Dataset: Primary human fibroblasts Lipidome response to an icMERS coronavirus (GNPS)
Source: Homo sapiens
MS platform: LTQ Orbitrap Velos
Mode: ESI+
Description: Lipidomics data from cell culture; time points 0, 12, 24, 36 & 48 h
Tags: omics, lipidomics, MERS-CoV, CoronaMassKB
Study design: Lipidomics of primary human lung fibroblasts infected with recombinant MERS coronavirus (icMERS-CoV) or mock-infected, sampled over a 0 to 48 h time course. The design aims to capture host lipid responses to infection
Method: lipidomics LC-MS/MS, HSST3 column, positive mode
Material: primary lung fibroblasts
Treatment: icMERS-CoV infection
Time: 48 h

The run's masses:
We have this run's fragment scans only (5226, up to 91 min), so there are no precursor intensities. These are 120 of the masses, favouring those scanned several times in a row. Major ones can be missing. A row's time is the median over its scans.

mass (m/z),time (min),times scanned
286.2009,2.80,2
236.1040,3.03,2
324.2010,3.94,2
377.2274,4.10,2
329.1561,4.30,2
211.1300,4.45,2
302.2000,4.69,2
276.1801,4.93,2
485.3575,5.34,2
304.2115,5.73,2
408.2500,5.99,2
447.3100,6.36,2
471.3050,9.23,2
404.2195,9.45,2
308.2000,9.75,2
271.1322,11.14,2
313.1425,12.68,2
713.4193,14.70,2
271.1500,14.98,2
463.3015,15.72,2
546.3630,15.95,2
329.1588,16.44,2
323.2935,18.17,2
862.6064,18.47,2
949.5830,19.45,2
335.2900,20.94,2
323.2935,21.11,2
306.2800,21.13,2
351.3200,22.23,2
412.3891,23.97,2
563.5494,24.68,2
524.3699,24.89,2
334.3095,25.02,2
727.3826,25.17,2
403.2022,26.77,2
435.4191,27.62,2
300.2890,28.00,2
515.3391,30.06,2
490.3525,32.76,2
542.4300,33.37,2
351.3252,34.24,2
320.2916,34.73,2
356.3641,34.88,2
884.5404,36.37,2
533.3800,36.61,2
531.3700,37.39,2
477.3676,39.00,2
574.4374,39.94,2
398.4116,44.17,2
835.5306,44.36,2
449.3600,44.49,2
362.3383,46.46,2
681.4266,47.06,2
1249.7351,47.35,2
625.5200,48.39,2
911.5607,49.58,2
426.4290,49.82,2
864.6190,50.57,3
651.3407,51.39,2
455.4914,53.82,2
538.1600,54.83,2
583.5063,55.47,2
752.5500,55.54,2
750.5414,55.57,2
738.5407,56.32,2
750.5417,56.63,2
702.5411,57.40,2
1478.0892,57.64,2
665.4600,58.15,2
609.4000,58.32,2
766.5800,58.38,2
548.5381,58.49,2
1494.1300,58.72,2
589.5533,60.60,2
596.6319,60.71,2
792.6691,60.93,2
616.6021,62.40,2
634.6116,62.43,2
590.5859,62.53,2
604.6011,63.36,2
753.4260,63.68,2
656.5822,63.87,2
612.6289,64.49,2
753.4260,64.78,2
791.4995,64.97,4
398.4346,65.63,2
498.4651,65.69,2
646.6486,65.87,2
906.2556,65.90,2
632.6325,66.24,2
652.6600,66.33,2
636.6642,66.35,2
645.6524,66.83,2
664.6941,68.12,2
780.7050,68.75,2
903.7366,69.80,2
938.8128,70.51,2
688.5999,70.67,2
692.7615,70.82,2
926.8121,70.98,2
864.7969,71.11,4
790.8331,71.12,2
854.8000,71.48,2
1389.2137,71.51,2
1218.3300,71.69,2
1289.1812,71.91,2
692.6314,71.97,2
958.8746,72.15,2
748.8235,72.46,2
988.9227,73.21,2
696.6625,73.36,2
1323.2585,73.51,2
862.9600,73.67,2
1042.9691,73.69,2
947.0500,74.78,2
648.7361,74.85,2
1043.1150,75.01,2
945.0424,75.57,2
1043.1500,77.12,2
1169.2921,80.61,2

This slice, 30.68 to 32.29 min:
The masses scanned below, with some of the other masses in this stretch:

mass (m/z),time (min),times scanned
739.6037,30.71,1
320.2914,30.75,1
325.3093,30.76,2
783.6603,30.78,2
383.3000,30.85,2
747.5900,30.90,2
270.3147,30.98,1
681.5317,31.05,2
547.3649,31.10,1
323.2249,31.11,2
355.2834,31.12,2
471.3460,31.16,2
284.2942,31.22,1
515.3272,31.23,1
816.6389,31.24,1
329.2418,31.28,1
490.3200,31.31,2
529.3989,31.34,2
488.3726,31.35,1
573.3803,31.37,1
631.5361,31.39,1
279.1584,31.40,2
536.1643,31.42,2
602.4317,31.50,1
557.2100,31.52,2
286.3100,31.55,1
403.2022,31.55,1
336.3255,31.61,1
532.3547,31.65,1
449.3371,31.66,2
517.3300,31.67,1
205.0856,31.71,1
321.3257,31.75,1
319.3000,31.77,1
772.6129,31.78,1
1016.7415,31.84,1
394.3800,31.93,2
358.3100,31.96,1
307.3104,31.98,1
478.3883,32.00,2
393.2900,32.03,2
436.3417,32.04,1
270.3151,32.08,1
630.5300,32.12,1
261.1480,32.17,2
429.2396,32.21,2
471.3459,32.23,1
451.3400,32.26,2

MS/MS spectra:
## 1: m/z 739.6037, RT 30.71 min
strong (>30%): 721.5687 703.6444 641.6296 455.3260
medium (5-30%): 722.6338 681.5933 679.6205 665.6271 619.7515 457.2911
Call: Best ion formula, uncertain: C42H84NaO8+. This ion alone may not settle the call. Much of the strong signal is not assigned to this ion.

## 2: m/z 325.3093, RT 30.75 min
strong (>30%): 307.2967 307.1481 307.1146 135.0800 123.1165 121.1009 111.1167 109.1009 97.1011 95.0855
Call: Ion formula C21H41O2+; adduct and structure open.
Peaks:
- 95.0855 = C7H11+
- 97.1011 = C7H13+
- 109.1009 = C8H13+
- 111.1167 = C8H15+
- 121.1009 = C9H13+
- 123.1165 = C9H15+

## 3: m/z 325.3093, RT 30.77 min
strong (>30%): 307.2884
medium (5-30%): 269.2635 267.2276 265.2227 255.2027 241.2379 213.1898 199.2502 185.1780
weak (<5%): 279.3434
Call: Ion formula C21H41O2+; adduct and structure open. This scan alone may not settle the call. Much of the strong signal is not assigned to this ion.

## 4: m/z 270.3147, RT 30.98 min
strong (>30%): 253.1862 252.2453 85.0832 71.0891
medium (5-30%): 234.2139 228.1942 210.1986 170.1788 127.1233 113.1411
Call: Best ion formula, uncertain: C18H40N+. Much of the strong signal is not assigned to this ion.

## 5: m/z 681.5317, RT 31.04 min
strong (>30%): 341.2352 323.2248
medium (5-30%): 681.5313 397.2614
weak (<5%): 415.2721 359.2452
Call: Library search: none. Formula candidates: C37H79O6P2+ 0.61; C39H74N2O5P+ 0.25. If right, neutral C37H78O6P2, [M+H]+. Assuming C37H79O6P2+: assigned product ions: 397.2614 C19H43O4P2+, 341.2352 C16H39O3P2+.

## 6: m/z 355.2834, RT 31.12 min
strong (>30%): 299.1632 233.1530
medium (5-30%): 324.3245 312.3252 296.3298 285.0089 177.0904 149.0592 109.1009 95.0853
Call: Best ion formula, uncertain: C21H39O4+. This spectrum alone may not be enough to confirm it.

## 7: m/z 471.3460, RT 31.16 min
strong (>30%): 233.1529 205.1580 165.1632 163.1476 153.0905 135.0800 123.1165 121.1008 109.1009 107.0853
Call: Likely formula C30H46O4 ([M+H]+, ion C30H47O4+).
Peaks:
- 107.0853 = C8H11+
- 109.1009 = C8H13+
- 121.1008 = C9H13+
- 123.1165 = C9H15+
- 135.0800 = C9H11O+
- 153.0905 = C9H13O2+
- 163.1476 = C12H19+
- 165.1632 = C12H21+
- 205.1580 = C14H21O+
- 233.1529 = C15H21O2+

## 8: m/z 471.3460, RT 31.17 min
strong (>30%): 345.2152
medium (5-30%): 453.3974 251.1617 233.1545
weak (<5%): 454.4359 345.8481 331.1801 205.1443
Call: Ion formula C30H47O4+; adduct and structure open. This scan alone may not settle the call. Much of the strong signal is not assigned to this ion.

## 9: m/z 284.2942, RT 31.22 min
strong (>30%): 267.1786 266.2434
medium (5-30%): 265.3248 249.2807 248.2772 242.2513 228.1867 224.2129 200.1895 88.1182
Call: Best ion formula, uncertain: C18H38NO+.

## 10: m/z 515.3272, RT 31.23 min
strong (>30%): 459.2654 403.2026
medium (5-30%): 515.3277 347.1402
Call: Likely formula C31H47O4P ([M+H]+, ion C31H48O4P+).
Peaks:
- 347.1402 = C19H24O4P+
- 403.2026 = C23H32O4P+
- 459.2654 = C27H40O4P+ loss of C4H8
- 515.3277 = precursor

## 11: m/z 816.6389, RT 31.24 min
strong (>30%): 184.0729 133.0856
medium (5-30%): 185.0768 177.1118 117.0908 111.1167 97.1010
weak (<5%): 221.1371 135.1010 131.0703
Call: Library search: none. Formula: undetermined. Fragments with one fitting formula: 111.1167 C8H15+, 97.1010 C7H13+.

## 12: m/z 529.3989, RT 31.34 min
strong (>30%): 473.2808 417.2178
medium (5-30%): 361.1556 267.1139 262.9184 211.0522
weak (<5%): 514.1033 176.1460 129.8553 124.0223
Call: Ion formula C32H53N2O4+; adduct and structure open. This ion alone may not settle the call. Much of the strong signal is not assigned to this ion.

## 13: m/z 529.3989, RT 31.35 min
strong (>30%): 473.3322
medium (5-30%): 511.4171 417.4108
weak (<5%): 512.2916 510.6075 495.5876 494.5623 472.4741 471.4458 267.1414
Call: Ion formula C32H53N2O4+; adduct and structure open. This ion alone may not settle the call. Much of the strong signal is not assigned to this ion.

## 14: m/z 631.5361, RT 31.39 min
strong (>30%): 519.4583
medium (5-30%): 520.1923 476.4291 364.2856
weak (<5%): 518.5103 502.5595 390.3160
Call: Reads as inorganic or metal-containing ion. This scan alone may not settle the call.

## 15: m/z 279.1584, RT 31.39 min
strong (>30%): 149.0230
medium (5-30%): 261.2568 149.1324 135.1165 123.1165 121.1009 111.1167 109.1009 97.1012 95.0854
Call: Likely formula C16H22O4 ([M+H]+, ion C16H23O4+).
Peaks:
- 95.0854 = C7H11+
- 97.1012 = C7H13+
- 109.1009 = C8H13+
- 111.1167 = C8H15+
- 121.1009 = C9H13+
- 123.1165 = C9H15+
- 135.1165 = C10H15+
- 149.0230 = C8H5O3+
- 149.1324 = C11H17+

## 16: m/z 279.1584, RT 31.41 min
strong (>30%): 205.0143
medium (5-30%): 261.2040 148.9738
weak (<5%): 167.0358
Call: Ion formula C16H23O4+; adduct and structure open. This scan alone may not settle the call. Much of the strong signal is not assigned to this ion.

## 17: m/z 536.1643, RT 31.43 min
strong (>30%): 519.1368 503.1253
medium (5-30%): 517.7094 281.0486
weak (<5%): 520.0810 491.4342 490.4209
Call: Reads as siloxane background ion. This scan alone may not settle the call.

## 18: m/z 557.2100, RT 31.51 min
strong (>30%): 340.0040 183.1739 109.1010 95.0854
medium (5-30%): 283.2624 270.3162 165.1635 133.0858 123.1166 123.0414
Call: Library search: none. Formula: undetermined. Fragments with one fitting formula: 165.1635 C12H21+, 123.1166 C9H15+, 109.1010 C8H13+, 95.0854 C7H11+.

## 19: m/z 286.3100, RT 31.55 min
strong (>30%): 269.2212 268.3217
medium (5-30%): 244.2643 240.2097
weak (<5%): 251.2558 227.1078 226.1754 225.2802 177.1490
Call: Best ion formula, uncertain: C18H40NO+. This scan alone may not settle the call. Much of the strong signal is not assigned to this ion.

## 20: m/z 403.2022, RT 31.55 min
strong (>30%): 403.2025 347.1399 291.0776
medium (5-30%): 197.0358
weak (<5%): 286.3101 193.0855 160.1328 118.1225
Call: Best ion formula, uncertain: C23H32O4P+.
Peaks:
- 197.0358 = C9H10O3P+
- 291.0776 = C15H16O4P+
- 347.1399 = C19H24O4P+ loss of C4H8
- 403.2025 = precursor
Ranked candidates for C23H31O4P [M+H]+:
- Cc1cc2c(c(C(C)(C)C)c1)OP(=O)(O)Oc1c(cc(C)cc1C(C)(C)C)C2, p=16%
- other, p=84%

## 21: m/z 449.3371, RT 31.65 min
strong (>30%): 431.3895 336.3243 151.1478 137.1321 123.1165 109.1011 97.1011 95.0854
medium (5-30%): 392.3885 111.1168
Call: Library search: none. Formula: undetermined. Fragments with one fitting formula: 151.1478 C11H19+, 137.1321 C10H17+, 123.1165 C9H15+, 111.1168 C8H15+, 109.1011 C8H13+, 97.1011 C7H13+, 95.0854 C7H11+.

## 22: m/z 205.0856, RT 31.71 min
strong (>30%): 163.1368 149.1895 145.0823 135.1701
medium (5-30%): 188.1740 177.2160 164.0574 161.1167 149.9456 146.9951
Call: Best ion formula, uncertain: C12H13O3+. This scan alone may not settle the call. Much of the strong signal is not assigned to this ion.

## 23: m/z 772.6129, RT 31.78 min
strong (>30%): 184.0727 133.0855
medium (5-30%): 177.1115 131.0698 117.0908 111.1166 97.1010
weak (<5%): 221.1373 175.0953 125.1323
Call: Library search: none. Formula: undetermined. Fragments with one fitting formula: 111.1166 C8H15+, 97.1010 C7H13+.

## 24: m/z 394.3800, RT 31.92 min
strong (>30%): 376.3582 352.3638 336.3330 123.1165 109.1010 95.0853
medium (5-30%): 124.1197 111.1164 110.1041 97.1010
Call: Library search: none. Formula: undetermined. Fragments with one fitting formula: 123.1165 C9H15+, 111.1164 C8H15+, 109.1010 C8H13+, 97.1010 C7H13+, 95.0853 C7H11+.

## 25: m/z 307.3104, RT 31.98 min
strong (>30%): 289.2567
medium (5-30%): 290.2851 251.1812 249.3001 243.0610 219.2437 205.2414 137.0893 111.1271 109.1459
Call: Best ion formula, uncertain: C20H39N2+. Much of the strong signal is not assigned to this ion.

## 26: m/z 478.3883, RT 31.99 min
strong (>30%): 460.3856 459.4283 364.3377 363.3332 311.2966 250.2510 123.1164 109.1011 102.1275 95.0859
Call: Best ion formula, uncertain: C29H52NO4+.
Peaks:
- 95.0859 = C7H11+
- 102.1275 = C6H16N+
- 109.1011 = C8H13+
- 123.1164 = C9H15+
- 250.2510 = C17H32N+

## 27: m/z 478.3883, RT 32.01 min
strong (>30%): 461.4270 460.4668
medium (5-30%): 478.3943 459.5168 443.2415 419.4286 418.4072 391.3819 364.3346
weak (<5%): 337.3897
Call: Best ion formula, uncertain: C29H52NO4+. This scan alone may not settle the call. Much of the strong signal is not assigned to this ion.

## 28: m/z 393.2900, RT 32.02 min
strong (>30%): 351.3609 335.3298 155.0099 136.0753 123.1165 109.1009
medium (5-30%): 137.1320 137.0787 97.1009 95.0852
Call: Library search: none. Formula: undetermined. Fragments with one fitting formula: 137.1320 C10H17+, 123.1165 C9H15+, 109.1009 C8H13+, 97.1009 C7H13+, 95.0852 C7H11+.

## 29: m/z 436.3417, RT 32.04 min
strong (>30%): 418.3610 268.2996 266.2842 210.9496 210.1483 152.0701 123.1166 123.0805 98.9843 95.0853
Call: Best ion formula, uncertain: C26H46NO4+.
Peaks:
- 95.0853 = C7H11+
- 123.0805 = C8H11O+
- 123.1166 = C9H15+
- 152.0701 = C8H10NO2+
- 210.1483 = C12H20NO2+
- 266.2842 = C18H36N+
- 268.2996 = C18H38N+

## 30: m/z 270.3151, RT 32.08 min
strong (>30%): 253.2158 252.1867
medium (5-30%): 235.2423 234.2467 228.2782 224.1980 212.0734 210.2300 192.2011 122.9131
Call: Best ion formula, uncertain: C18H40N+. Much of the strong signal is not assigned to this ion.

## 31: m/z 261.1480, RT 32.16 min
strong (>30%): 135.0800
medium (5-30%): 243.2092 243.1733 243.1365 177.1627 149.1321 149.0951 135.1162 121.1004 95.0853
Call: Ion formula C16H21O3+; adduct and structure open.
Peaks:
- 95.0853 = C7H11+
- 121.1004 = C9H13+
- 135.0800 = C9H11O+
- 135.1162 = C10H15+
- 149.0951 = C10H13O+
- 149.1321 = C11H17+
- 177.1627 = C13H21+ loss of C3O3
- 243.1365 = C16H19O2+ loss of H2O

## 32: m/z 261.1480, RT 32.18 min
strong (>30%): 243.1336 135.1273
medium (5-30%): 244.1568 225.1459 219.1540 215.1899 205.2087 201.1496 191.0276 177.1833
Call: Ion formula C16H21O3+; adduct and structure open. This scan alone may not settle the call. Much of the strong signal is not assigned to this ion.

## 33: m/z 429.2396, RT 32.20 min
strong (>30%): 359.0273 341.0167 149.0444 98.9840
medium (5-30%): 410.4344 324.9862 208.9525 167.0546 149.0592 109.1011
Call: Reads as siloxane background ion.

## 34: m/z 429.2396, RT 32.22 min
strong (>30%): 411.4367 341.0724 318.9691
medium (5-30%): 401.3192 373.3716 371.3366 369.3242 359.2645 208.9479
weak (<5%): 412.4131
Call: Reads as siloxane background ion. This scan alone may not settle the call.

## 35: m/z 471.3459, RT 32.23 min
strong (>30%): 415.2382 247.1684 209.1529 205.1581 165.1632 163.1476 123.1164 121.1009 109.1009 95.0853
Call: Likely formula C30H46O4 ([M+H]+, ion C30H47O4+).
Peaks:
- 95.0853 = C7H11+
- 109.1009 = C8H13+
- 121.1009 = C9H13+
- 123.1164 = C9H15+
- 163.1476 = C12H19+
- 165.1632 = C12H21+
- 205.1581 = C14H21O+
- 209.1529 = C13H21O2+
- 247.1684 = C16H23O2+

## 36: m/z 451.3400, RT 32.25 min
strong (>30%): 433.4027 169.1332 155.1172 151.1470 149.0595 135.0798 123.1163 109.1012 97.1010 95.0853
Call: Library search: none. Formula: undetermined. Fragments with one fitting formula: 151.1470 C11H19+, 123.1163 C9H15+, 109.1012 C8H13+, 97.1010 C7H13+, 95.0853 C7H11+.

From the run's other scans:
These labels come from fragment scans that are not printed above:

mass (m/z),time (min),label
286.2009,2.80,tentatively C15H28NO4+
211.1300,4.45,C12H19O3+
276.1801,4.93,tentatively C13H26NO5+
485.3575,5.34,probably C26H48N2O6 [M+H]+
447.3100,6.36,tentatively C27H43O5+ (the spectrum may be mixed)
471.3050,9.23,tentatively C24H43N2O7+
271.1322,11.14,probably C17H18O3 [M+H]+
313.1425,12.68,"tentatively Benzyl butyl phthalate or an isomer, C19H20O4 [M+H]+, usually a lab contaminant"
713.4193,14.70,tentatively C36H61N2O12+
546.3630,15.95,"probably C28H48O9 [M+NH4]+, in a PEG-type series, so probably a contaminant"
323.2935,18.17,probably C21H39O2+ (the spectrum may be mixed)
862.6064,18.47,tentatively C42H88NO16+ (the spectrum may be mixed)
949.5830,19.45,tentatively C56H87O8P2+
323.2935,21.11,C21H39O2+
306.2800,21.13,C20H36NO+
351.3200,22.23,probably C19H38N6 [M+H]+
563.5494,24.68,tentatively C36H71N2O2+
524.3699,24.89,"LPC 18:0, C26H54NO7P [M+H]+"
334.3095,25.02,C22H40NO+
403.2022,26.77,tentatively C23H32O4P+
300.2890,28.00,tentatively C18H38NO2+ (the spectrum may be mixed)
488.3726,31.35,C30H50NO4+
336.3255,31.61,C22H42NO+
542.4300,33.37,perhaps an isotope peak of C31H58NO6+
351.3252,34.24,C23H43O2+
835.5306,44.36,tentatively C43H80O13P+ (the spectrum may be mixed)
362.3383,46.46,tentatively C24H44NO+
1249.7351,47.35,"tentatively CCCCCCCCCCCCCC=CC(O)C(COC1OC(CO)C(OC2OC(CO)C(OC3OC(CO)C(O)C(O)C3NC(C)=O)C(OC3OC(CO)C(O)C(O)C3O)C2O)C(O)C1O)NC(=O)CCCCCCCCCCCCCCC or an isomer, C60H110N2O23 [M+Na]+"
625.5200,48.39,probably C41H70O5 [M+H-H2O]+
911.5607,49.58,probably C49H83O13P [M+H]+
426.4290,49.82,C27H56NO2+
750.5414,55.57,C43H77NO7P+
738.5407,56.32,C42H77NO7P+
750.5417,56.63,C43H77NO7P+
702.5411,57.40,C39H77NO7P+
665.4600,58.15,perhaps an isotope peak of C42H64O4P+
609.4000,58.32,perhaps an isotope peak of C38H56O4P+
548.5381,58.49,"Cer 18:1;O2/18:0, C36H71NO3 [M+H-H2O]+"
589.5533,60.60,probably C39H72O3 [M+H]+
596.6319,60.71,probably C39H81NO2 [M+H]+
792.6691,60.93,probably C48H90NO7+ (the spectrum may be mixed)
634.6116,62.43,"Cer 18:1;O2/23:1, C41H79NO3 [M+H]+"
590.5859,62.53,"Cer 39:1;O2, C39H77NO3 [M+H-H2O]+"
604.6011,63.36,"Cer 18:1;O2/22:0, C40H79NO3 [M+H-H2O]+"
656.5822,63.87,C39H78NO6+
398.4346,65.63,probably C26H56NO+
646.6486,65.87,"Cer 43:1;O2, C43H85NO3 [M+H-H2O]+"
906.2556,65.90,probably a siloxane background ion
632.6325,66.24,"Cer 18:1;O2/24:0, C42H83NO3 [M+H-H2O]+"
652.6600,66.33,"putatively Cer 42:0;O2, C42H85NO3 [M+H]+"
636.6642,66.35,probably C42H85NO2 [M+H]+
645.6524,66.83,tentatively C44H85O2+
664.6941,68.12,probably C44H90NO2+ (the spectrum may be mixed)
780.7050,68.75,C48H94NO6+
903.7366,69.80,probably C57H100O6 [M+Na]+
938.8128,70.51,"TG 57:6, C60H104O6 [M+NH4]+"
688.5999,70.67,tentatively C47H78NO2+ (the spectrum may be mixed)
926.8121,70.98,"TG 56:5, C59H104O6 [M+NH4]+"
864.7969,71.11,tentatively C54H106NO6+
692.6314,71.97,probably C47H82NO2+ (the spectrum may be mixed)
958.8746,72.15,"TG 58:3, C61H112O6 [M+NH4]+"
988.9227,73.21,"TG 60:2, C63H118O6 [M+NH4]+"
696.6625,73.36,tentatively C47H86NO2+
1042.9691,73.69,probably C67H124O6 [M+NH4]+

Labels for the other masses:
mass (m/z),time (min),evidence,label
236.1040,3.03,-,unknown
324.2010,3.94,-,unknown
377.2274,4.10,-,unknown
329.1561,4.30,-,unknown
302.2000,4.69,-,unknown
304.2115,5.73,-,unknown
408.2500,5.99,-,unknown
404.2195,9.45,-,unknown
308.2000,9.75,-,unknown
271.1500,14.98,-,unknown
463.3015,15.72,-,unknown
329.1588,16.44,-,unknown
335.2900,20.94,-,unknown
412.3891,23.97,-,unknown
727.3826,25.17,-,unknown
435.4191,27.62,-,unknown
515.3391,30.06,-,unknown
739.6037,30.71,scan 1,tentatively C42H84NaO8+ (the spectrum may be mixed)
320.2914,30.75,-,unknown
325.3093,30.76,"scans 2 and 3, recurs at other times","C21H41O2+ (perhaps background, or a peak's tail)"
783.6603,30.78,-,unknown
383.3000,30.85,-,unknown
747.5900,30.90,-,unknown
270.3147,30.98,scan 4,tentatively C18H40N+ (the spectrum may be mixed)
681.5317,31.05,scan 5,unknown
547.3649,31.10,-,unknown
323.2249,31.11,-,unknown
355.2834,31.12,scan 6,tentatively C21H39O4+
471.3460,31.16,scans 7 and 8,probably C30H46O4 [M+H]+
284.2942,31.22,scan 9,tentatively C18H38NO+
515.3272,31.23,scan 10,probably C31H47O4P [M+H]+
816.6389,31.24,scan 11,unknown
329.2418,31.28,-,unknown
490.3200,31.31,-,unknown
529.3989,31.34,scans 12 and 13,probably C32H53N2O4+ (the spectrum may be mixed)
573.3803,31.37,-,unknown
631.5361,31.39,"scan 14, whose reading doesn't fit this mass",unknown
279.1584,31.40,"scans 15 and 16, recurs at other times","probably C16H22O4 [M+H]+ (perhaps background, or a peak's tail)"
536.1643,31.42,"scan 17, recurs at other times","probably a siloxane background ion (perhaps background, or a peak's tail)"
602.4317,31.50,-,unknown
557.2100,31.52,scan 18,unknown
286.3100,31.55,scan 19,tentatively C18H40NO+ (the spectrum may be mixed)
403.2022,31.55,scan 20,tentatively C23H32O4P+
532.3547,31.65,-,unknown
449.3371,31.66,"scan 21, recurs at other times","unknown (perhaps background, or a peak's tail)"
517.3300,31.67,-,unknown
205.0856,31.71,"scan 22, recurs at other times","tentatively C12H13O3+ (the spectrum may be mixed) (perhaps background, or a peak's tail)"
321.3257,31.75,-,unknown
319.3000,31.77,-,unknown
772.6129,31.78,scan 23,unknown
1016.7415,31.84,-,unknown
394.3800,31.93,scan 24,unknown
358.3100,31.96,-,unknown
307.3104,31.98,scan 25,tentatively C20H39N2+ (the spectrum may be mixed)
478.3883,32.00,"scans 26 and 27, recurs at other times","tentatively C29H52NO4+ (perhaps background, or a peak's tail)"
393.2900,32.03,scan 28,unknown
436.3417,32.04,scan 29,tentatively C26H46NO4+
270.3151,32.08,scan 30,tentatively C18H40N+ (the spectrum may be mixed)
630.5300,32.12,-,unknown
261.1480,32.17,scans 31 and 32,C16H21O3+
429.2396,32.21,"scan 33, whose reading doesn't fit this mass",unknown
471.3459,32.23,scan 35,probably C30H46O4 [M+H]+
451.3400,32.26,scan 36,unknown
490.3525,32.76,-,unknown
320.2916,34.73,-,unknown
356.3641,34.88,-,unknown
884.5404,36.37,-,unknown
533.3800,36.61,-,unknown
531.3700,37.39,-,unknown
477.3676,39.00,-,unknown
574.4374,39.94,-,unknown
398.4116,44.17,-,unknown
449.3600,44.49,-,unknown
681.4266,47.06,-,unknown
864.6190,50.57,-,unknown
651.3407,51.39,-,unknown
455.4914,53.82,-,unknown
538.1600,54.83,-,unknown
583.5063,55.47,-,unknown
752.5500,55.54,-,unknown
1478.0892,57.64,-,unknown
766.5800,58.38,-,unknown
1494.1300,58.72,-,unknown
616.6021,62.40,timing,probably [M+H-H2O]+ of the molecule that gives 634.6116 (Cer 18:1;O2/23:1)
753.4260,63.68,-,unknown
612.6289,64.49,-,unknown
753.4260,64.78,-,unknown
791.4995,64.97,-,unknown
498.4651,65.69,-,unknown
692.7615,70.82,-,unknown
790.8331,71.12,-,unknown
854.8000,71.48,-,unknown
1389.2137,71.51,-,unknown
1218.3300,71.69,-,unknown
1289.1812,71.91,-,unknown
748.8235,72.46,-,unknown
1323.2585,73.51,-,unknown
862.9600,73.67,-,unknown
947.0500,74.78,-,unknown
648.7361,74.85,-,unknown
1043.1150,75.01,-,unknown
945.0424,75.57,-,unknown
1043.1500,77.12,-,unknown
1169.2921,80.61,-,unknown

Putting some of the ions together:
- At 62.43 min, 2 masses probably come from one molecule, Cer 18:1;O2/23:1 (C41H79NO3): 634.6116 [M+H]+ and 616.6021 [M+H-H2O]+.